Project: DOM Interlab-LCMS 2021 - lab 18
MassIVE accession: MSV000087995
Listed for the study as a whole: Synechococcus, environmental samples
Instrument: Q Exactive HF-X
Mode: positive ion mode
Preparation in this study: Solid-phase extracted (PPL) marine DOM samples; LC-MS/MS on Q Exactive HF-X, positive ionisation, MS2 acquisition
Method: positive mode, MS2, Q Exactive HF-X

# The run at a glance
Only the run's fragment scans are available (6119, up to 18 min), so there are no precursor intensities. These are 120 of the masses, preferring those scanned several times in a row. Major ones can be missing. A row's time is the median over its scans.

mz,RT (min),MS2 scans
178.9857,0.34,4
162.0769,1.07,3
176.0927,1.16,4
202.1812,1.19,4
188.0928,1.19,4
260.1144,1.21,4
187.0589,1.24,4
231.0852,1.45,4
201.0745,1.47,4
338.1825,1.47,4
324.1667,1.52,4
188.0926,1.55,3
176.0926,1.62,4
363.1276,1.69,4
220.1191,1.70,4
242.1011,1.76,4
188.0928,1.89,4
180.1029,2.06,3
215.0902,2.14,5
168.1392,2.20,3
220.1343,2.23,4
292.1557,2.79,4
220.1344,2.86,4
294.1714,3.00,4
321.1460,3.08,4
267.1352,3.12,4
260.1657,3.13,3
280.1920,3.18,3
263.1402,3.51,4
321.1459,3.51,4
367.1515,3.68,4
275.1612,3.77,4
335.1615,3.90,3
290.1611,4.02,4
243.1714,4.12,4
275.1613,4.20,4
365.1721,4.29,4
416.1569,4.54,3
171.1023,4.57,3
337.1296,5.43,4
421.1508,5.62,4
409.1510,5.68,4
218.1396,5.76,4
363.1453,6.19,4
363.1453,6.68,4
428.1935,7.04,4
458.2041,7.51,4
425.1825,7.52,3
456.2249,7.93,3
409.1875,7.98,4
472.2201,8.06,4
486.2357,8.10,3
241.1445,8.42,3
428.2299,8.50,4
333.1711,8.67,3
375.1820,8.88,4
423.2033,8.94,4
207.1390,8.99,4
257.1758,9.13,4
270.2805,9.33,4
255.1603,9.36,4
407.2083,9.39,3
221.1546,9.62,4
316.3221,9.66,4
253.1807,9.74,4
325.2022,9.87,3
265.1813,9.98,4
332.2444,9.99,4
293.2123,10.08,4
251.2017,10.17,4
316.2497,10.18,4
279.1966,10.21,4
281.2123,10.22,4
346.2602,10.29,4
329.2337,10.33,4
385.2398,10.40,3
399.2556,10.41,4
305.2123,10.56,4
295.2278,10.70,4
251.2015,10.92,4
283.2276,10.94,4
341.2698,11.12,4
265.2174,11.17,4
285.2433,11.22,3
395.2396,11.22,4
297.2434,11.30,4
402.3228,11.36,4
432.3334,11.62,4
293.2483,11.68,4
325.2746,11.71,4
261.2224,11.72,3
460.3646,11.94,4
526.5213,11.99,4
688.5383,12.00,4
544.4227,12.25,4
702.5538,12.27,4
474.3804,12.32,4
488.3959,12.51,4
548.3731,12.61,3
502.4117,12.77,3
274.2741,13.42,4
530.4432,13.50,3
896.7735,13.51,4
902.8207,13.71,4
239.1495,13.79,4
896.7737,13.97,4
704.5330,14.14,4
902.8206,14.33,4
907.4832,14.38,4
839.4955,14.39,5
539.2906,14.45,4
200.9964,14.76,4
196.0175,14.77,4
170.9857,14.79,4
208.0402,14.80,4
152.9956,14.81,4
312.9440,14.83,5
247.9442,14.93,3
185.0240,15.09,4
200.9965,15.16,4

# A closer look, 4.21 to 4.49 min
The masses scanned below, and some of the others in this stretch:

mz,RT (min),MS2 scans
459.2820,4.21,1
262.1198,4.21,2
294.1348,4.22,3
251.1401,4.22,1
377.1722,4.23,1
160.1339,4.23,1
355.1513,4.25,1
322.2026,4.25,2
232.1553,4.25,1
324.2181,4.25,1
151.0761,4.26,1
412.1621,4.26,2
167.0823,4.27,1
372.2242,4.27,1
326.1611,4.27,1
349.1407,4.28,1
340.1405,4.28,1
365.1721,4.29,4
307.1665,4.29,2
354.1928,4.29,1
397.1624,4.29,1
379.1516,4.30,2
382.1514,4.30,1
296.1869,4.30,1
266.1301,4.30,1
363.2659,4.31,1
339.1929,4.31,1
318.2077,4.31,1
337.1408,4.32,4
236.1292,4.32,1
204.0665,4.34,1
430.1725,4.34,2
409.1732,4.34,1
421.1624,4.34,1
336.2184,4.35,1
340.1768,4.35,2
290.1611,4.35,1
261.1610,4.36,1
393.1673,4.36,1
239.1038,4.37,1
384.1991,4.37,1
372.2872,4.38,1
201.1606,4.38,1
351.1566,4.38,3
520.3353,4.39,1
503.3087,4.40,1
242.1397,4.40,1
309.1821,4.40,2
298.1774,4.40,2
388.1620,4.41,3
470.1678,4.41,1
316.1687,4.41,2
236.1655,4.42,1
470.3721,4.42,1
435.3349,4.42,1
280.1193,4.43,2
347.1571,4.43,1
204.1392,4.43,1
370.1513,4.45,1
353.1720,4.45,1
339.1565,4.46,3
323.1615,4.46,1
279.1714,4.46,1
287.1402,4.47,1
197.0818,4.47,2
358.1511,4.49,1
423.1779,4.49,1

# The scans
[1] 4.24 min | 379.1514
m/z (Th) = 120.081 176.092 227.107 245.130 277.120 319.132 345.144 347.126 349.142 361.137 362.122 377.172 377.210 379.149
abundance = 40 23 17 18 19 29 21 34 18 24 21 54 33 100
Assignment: Losses from the precursor: CH2O to 349.142, CH4O to 347.126. By mass alone: 120.081 C8H10N+. Possible markers: 120.081 (phenylalanine immonium). No formula scored well. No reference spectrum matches.

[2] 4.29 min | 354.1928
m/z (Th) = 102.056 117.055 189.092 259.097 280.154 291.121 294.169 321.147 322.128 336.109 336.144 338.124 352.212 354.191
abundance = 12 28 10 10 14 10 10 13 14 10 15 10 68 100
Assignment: By mass alone: 117.055 C5H9O3+, 102.056 C4H8NO2+. No formula scored well. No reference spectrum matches.

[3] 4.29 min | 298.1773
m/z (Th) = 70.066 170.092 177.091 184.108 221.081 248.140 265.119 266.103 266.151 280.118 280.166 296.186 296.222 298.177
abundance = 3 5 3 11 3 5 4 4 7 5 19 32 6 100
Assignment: Losses from the precursor: H2O to 280.166, CH4O to 266.151. By mass alone: 170.092 C7H12N3O2+, 70.066 C4H8N+. No formula scored well. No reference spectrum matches.

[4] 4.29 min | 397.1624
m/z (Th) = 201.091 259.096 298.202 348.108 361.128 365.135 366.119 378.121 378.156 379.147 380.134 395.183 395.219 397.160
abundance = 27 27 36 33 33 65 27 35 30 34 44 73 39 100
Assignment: Losses from the precursor: NH3 to 380.134, CH5N to 366.119, CH4O to 365.135. No formula scored well. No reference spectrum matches.

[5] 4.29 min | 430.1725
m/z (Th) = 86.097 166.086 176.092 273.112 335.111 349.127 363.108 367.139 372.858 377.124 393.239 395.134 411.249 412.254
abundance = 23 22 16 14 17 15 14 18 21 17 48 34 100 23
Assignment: Best ion formula, uncertain: C19H28NO10+.
Assigned peaks: 395.134 = C19H23O9+ (loss of H2O + NH3) | 377.124 = C19H21O8+ (loss of 2 H2O + NH3) | 367.139 = C18H23O8+ (loss of CH5NO2) | 363.108 = C18H19O8+ | 349.127 = C18H21O7+ | 273.112 = C16H17O4+ | 176.092 = C7H14NO4+ | 166.086 = C9H12NO2+ | 86.097 = C5H12N+

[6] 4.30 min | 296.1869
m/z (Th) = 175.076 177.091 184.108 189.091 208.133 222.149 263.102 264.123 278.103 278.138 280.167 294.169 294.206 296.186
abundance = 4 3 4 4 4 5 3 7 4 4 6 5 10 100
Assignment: Best ion formula, uncertain: C16H26NO4+.

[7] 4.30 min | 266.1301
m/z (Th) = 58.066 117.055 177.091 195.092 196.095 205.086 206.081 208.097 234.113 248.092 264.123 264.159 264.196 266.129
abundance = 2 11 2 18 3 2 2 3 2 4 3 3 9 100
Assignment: By mass alone: 58.066 C3H8N+. No formula scored well. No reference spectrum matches.

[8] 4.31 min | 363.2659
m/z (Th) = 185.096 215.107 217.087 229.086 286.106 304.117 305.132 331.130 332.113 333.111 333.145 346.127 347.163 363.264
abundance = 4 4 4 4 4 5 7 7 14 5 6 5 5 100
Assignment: Reads as calcium adduct ion (CaC15H39N4O3+).

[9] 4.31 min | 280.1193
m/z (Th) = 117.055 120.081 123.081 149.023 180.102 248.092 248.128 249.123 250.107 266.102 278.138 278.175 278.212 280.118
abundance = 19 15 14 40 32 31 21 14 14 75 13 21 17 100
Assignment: Composition C14H18NO5+; not identified further.
Assigned peaks: 280.118 = precursor | 266.102 = C13H16NO5+ (loss of CH2) | 250.107 = C13H16NO4+ (loss of CH2O) | 248.092 = C13H14NO4+ (loss of CH4O) | 180.102 = C10H14NO2+ (loss of C4H4O3) | 149.023 = C8H5O3+ (loss of C6H13NO2) | 123.081 = C8H11O+ (loss of C6H7NO4) | 120.081 = C8H10N+ (loss of C6H8O5) | 117.055 = C5H9O3+ (loss of C9H9NO2)

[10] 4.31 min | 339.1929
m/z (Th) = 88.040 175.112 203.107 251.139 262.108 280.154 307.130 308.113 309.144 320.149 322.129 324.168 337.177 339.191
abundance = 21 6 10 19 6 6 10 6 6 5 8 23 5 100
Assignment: Candidate ion formulas, none certain: C17H27N2O5+ 0.65. Top candidate: [M+H]+ of C17H26N2O5. Assuming C17H27N2O5+: assigned ions: 309.144 C15H21N2O5+, 280.154 C15H22NO4+, 262.108 C14H16NO4+, 251.139 C13H19N2O3+, 203.107 C13H15O2+, 175.112 C12H15O+, 88.040 C3H6NO2+. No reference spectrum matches.

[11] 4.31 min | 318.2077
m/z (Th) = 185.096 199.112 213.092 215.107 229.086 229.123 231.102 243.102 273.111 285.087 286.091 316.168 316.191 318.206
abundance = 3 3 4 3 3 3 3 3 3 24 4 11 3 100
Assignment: Likely formula C19H24O3 ([M+NH4]+, ion C19H28NO3+).

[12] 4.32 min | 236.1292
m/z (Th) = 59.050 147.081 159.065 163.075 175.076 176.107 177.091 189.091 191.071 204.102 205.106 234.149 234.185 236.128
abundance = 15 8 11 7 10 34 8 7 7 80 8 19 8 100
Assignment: Likely formula C13H17NO3 ([M+H]+, ion C13H18NO3+).
Assigned peaks: 236.128 = precursor | 204.102 = C12H14NO2+ (loss of CH4O) | 191.071 = C11H11O3+ (loss of C2H7N) | 189.091 = C12H13O2+ (loss of CH5NO) | 177.091 = C11H13O2+ (loss of C2H5NO) | 176.107 = C11H14NO+ (loss of C2H4O2) | 175.076 = C11H11O2+ (loss of C2H7NO) | 163.075 = C10H11O2+ (loss of C3H7NO) | 147.081 = C10H11O+ (loss of C3H7NO2) | 59.050 = C3H7O+ (loss of C10H11NO2)

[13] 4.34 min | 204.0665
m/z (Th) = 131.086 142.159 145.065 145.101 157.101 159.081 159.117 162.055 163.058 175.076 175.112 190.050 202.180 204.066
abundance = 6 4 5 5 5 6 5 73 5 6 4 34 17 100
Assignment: Likely formula C11H9NO3 ([M+H]+, ion C11H10NO3+).
Assigned peaks: 204.066 = precursor | 190.050 = C10H8NO3+ (loss of CH2) | 162.055 = C9H8NO2+ (loss of C2H2O) | 145.065 = C10H9O+ (loss of CHNO2)

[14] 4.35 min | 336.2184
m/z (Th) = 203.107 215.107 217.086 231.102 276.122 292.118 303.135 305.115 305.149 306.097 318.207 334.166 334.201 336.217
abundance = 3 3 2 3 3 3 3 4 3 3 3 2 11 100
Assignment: Composition C19H30NO4+; not identified further.

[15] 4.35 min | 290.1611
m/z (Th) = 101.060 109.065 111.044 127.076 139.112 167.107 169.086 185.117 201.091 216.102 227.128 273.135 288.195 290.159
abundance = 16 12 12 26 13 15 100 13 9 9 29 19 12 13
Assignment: Composition C13H24NO6+; not identified further.
Assigned peaks: 290.159 = precursor | 273.135 = C13H21O6+ (loss of NH3) | 227.128 = C12H19O4+ (loss of CH5NO2) | 201.091 = C13H13O2+ | 185.117 = C10H17O3+ (loss of C3H7NO3) | 169.086 = C9H13O3+ (loss of C4H11NO3) | 167.107 = C10H15O2+ (loss of C3H9NO4) | 139.112 = C9H15O+ (loss of C4H9NO5) | 127.076 = C7H11O2+ (loss of C6H13NO4) | 111.044 = C6H7O2+ (loss of C7H17NO4) | 109.065 = C7H9O+ (loss of C6H15NO5) | 101.060 = C5H9O2+ (loss of C8H15NO4)

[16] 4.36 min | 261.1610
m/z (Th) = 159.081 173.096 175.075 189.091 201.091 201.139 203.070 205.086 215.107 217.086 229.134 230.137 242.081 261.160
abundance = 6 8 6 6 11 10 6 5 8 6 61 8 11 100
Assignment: Best ion formula, uncertain: C15H21N2O2+.
Ranked candidates for C15H20N2O2 [M+H]+: COC1(OC)CCCN2CC(c3ccccc3)N=C21 19% | not listed 81%
Assigned peaks: 261.160 = precursor | 229.134 = C14H17N2O+ (loss of CH4O) | 215.107 = C14H15O2+ (loss of CH6N2) | 201.139 = C13H17N2+ (loss of C2H4O2) | 201.091 = C13H13O2+ (loss of C2H8N2) | 189.091 = C12H13O2+ (loss of C3H8N2) | 175.075 = C11H11O2+ (loss of C4H10N2) | 173.096 = C12H13O+ (loss of C3H8N2O) | 159.081 = C11H11O+ (loss of C4H10N2O)

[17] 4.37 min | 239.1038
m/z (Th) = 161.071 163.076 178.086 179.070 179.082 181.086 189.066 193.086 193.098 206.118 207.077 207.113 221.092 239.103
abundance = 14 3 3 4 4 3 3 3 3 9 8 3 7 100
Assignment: Likely formula C11H14N2O4 ([M+H]+, ion C11H15N2O4+).
Assigned peaks: 239.103 = precursor | 221.092 = C11H13N2O3+ (loss of H2O) | 207.077 = C10H11N2O3+ (loss of CH4O) | 193.098 = C10H13N2O2+ (loss of CH2O2) | 189.066 = C10H9N2O2+ | 181.086 = C10H13O3+ (loss of CH2N2O) | 179.082 = C9H11N2O2+ (loss of C2H4O2) | 179.070 = C10H11O3+ (loss of CH4N2O) | 178.086 = C10H12NO2+ (loss of CH3NO2) | 161.071 = C9H9N2O+ (loss of C2H6O3)

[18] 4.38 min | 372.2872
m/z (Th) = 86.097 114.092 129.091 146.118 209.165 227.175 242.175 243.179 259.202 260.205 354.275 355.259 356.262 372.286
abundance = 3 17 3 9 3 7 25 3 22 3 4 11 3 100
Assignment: Likely formula C19H37N3O4 ([M+H]+, ion C19H38N3O4+).
Ranked candidates for C19H37N3O4 [M+H]+: COC(=O)CCCCCNC(=O)CCCCCNC(=O)CCCCCN (in silico) 21% | not listed 79%
Assigned peaks: 372.286 = precursor | 355.259 = C19H35N2O4+ (loss of NH3) | 354.275 = C19H36N3O3+ (loss of H2O) | 259.202 = C13H27N2O3+ (loss of C6H11NO) | 242.175 = C13H24NO3+ (loss of C6H14N2O) | 227.175 = C12H23N2O2+ (loss of C7H15NO2) | 209.165 = C12H21N2O+ (loss of C7H17NO3) | 146.118 = C7H16NO2+ | 129.091 = C7H13O2+ | 114.092 = C6H12NO+ | 86.097 = C5H12N+

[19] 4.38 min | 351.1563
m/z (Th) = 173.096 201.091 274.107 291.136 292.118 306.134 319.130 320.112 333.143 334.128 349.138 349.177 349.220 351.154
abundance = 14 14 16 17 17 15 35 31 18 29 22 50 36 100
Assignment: Best ion formula, uncertain: C17H23N2O6+.
Assigned peaks: 351.154 = precursor | 334.128 = C17H20NO6+ (loss of NH3) | 320.112 = C16H18NO6+ (loss of CH5N) | 319.130 = C16H19N2O5+ (loss of CH4O) | 306.134 = C16H20NO5+ (loss of CH3NO) | 292.118 = C15H18NO5+ (loss of C2H5NO) | 291.136 = C15H19N2O4+ (loss of C2H4O2) | 274.107 = C15H16NO4+ (loss of C2H7NO2) | 201.091 = C13H13O2+ (loss of C4H10N2O4) | 173.096 = C12H13O+ (loss of C5H10N2O5)

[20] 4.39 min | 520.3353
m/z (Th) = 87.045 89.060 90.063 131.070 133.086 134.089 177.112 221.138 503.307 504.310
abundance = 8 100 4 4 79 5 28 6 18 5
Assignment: undecaethylene glycol, C22H46O12, [M+NH4]+, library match (level 2). SMILES OCCOCCOCCOCCOCCOCCOCCOCCOCCOCCOCCO.
Assigned peaks: 503.307 = C22H47O12+ (loss of NH3) | 221.138 = C10H21O5+ | 177.112 = C8H17O4+ | 133.086 = C6H13O3+ | 131.070 = C6H11O3+ | 89.060 = C4H9O2+ | 87.045 = C4H7O2+

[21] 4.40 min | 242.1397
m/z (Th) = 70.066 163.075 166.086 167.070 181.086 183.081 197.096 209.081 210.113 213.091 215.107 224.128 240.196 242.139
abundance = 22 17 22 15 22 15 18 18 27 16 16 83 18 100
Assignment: Composition C12H20NO4+; not identified further.
Assigned peaks: 242.139 = precursor | 224.128 = C12H18NO3+ (loss of H2O) | 210.113 = C11H16NO3+ (loss of CH4O) | 181.086 = C10H13O3+ (loss of C2H7NO) | 167.070 = C9H11O3+ (loss of C3H9NO) | 166.086 = C9H12NO2+ (loss of C3H8O2) | 163.075 = C10H11O2+ | 70.066 = C4H8N+ (loss of C8H12O4)

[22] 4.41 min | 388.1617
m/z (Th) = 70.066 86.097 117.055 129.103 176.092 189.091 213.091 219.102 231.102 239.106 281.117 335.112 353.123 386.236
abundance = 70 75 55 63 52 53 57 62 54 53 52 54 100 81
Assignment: Best ion formula, uncertain: C17H26NO9+.
Assigned peaks: 353.123 = C17H21O8+ (loss of H2O + NH3) | 335.112 = C17H19O7+ (loss of 2 H2O + NH3) | 239.106 = C16H15O2+ | 231.102 = C14H15O3+ | 219.102 = C13H15O3+ (loss of C4H11NO6) | 213.091 = C14H13O2+ | 189.091 = C12H13O2+ (loss of C5H13NO7) | 176.092 = C7H14NO4+ | 117.055 = C5H9O3+

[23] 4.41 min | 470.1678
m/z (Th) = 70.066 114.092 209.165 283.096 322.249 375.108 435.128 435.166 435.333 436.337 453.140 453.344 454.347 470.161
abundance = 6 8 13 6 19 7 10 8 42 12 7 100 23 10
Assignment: Losses from the precursor: H2O + NH3 to 435.128. By mass alone: 114.092 C6H12NO+, 70.066 C4H8N+. No formula scored well. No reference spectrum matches.

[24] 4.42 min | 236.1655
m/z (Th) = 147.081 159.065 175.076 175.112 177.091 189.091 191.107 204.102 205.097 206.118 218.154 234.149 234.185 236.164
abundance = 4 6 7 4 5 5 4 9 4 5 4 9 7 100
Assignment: Composition C14H22NO2+; not identified further.

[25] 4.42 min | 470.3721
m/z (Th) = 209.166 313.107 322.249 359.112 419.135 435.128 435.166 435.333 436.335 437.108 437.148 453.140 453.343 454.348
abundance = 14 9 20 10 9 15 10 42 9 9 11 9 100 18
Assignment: Composition C24H48N5O4+; not identified further. This ion alone may not settle the call.
Assigned peaks: 453.343 = C24H45N4O4+ (loss of NH3) | 435.333 = C24H43N4O3+ (loss of H2O + NH3) | 322.249 = C18H32N3O2+ (loss of C6H16N2O2) | 209.166 = C12H21N2O+

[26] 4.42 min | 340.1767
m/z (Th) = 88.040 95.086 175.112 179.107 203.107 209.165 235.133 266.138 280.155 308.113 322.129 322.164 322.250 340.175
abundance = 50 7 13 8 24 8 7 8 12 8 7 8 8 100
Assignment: Likely formula C17H25NO6 ([M+H]+, ion C17H26NO6+).
Assigned peaks: 340.175 = precursor | 322.164 = C17H24NO5+ (loss of H2O) | 280.155 = C15H22NO4+ (loss of C2H4O2) | 266.138 = C14H20NO4+ (loss of C3H6O2) | 235.133 = C14H19O3+ (loss of C3H7NO3) | 203.107 = C13H15O2+ (loss of C4H11NO4) | 179.107 = C11H15O2+ (loss of C6H11NO4) | 175.112 = C12H15O+ (loss of C5H11NO5) | 95.086 = C7H11+ | 88.040 = C3H6NO2+

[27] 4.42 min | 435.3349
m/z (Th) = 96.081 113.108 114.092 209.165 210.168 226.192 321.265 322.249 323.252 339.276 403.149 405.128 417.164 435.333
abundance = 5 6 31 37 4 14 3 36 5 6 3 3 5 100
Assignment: Best ion formula, uncertain: C24H43N4O3+.
Assigned peaks: 435.333 = precursor | 339.276 = C18H35N4O2+ (loss of C6H8O) | 322.249 = C18H32N3O2+ (loss of C6H11NO) | 321.265 = C18H33N4O+ (loss of C6H10O2) | 226.192 = C12H24N3O+ | 209.165 = C12H21N2O+ | 114.092 = C6H12NO+ | 113.108 = C6H13N2+ | 96.081 = C6H10N+

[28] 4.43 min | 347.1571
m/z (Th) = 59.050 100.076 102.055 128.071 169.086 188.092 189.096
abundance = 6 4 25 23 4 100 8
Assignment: By mass alone: 102.055 C4H8NO2+, 59.050 C3H7O+. No formula scored well. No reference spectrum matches.

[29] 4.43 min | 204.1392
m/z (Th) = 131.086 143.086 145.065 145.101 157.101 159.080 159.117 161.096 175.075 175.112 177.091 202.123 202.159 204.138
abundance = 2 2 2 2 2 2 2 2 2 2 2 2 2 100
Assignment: Composition C13H18NO+; not identified further.
Assigned peaks: 204.138 = precursor | 175.112 = C12H15O+ (loss of CH3N) | 161.096 = C11H13O+ (loss of C2H5N) | 159.117 = C12H15+ (loss of CH3NO) | 159.080 = C11H11O+ (loss of C2H7N) | 157.101 = C12H13+ (loss of CH5NO) | 145.101 = C11H13+ (loss of C2H5NO) | 145.065 = C10H9O+ (loss of C3H9N) | 143.086 = C11H11+ (loss of C2H7NO) | 131.086 = C10H11+ (loss of C3H7NO)

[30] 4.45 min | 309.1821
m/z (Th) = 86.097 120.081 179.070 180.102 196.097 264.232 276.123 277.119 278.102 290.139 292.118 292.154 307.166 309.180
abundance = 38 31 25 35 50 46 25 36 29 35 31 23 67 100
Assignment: Likely formula C16H21NO4 ([M+NH4]+, ion C16H25N2O4+).
Assigned peaks: 309.180 = precursor | 292.154 = C16H22NO4+ (loss of NH3) | 196.097 = C10H14NO3+ (loss of C6H11NO) | 180.102 = C10H14NO2+ (loss of C6H11NO2) | 179.070 = C10H11O3+ (loss of C6H14N2O) | 120.081 = C8H10N+ (loss of C8H15NO4) | 86.097 = C5H12N+

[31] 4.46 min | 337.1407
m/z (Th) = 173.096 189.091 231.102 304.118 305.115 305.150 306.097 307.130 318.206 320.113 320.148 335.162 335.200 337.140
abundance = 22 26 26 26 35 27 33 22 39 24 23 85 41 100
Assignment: Best ion formula, uncertain: C16H21N2O6+.
Assigned peaks: 337.140 = precursor | 320.113 = C16H18NO6+ (loss of NH3) | 307.130 = C15H19N2O5+ (loss of CH2O) | 306.097 = C15H16NO6+ (loss of CH5N) | 305.115 = C15H17N2O5+ (loss of CH4O) | 231.102 = C14H15O3+ (loss of C2H6N2O3) | 189.091 = C12H13O2+ (loss of C4H8N2O4) | 173.096 = C12H13O+ (loss of C4H8N2O5)

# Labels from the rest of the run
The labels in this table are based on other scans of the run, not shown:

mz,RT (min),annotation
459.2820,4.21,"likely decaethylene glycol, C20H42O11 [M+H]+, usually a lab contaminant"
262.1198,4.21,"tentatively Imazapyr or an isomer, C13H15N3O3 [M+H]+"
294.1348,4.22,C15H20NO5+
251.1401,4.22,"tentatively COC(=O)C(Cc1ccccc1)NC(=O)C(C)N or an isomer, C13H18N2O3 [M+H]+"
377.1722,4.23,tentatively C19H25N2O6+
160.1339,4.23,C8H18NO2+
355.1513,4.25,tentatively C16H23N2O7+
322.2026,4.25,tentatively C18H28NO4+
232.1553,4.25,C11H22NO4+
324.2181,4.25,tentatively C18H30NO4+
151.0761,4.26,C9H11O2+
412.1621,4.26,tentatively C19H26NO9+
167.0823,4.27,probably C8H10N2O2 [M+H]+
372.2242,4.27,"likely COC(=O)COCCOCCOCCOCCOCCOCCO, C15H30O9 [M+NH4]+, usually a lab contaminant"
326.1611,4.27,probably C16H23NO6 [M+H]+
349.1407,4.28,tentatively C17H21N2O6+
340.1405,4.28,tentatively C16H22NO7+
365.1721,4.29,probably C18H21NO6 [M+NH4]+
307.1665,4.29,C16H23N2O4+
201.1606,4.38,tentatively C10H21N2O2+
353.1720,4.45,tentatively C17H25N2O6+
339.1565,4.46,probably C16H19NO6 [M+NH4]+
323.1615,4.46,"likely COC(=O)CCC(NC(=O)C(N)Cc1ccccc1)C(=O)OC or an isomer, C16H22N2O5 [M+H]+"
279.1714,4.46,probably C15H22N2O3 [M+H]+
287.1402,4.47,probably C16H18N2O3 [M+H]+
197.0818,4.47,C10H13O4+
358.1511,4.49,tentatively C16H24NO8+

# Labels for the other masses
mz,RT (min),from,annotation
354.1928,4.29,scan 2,unassigned
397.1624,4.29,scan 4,unassigned
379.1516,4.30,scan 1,unassigned
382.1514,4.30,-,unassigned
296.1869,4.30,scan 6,tentatively C16H26NO4+
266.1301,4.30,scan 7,unassigned
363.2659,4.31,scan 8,probably a calcium adduct ion
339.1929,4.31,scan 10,unassigned
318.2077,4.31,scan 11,probably C19H24O3 [M+NH4]+
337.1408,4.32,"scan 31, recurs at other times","tentatively C16H21N2O6+ (perhaps background, or a peak's tail)"
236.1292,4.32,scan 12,probably C13H17NO3 [M+H]+
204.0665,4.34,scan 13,probably C11H9NO3 [M+H]+
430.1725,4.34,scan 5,tentatively C19H28NO10+
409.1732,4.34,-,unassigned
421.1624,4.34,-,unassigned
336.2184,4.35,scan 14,probably C19H30NO4+
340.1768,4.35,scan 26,probably C17H25NO6 [M+H]+
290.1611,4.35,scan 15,C13H24NO6+
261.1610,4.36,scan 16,tentatively C15H21N2O2+
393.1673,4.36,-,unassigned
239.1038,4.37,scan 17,probably C11H14N2O4 [M+H]+
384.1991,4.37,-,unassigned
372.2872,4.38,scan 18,probably C19H37N3O4 [M+H]+
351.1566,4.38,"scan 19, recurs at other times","tentatively C17H23N2O6+ (perhaps background, or a peak's tail)"
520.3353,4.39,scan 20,"putatively undecaethylene glycol, C22H46O12 [M+NH4]+, usually a lab contaminant"
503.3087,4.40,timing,"probably [M+H]+ of the molecule that gives 520.3353 (putatively undecaethylene glycol), usually a lab contaminant"
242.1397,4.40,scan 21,C12H20NO4+
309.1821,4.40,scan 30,probably C16H21NO4 [M+NH4]+
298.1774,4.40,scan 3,unassigned
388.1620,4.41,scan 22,tentatively C17H26NO9+
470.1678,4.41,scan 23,unassigned
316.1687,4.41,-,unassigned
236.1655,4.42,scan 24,probably C14H22NO2+
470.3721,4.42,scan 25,probably C24H48N5O4+
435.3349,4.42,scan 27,tentatively C24H43N4O3+
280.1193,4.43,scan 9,C14H18NO5+
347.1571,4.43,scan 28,unassigned
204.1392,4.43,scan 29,C13H18NO+
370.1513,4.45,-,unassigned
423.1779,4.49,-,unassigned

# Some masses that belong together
- At 4.39 min, 2 masses probably come from one molecule, putatively undecaethylene glycol (C22H46O12), usually a lab contaminant: 520.3353 [M+NH4]+ and 503.3087 [M+H]+.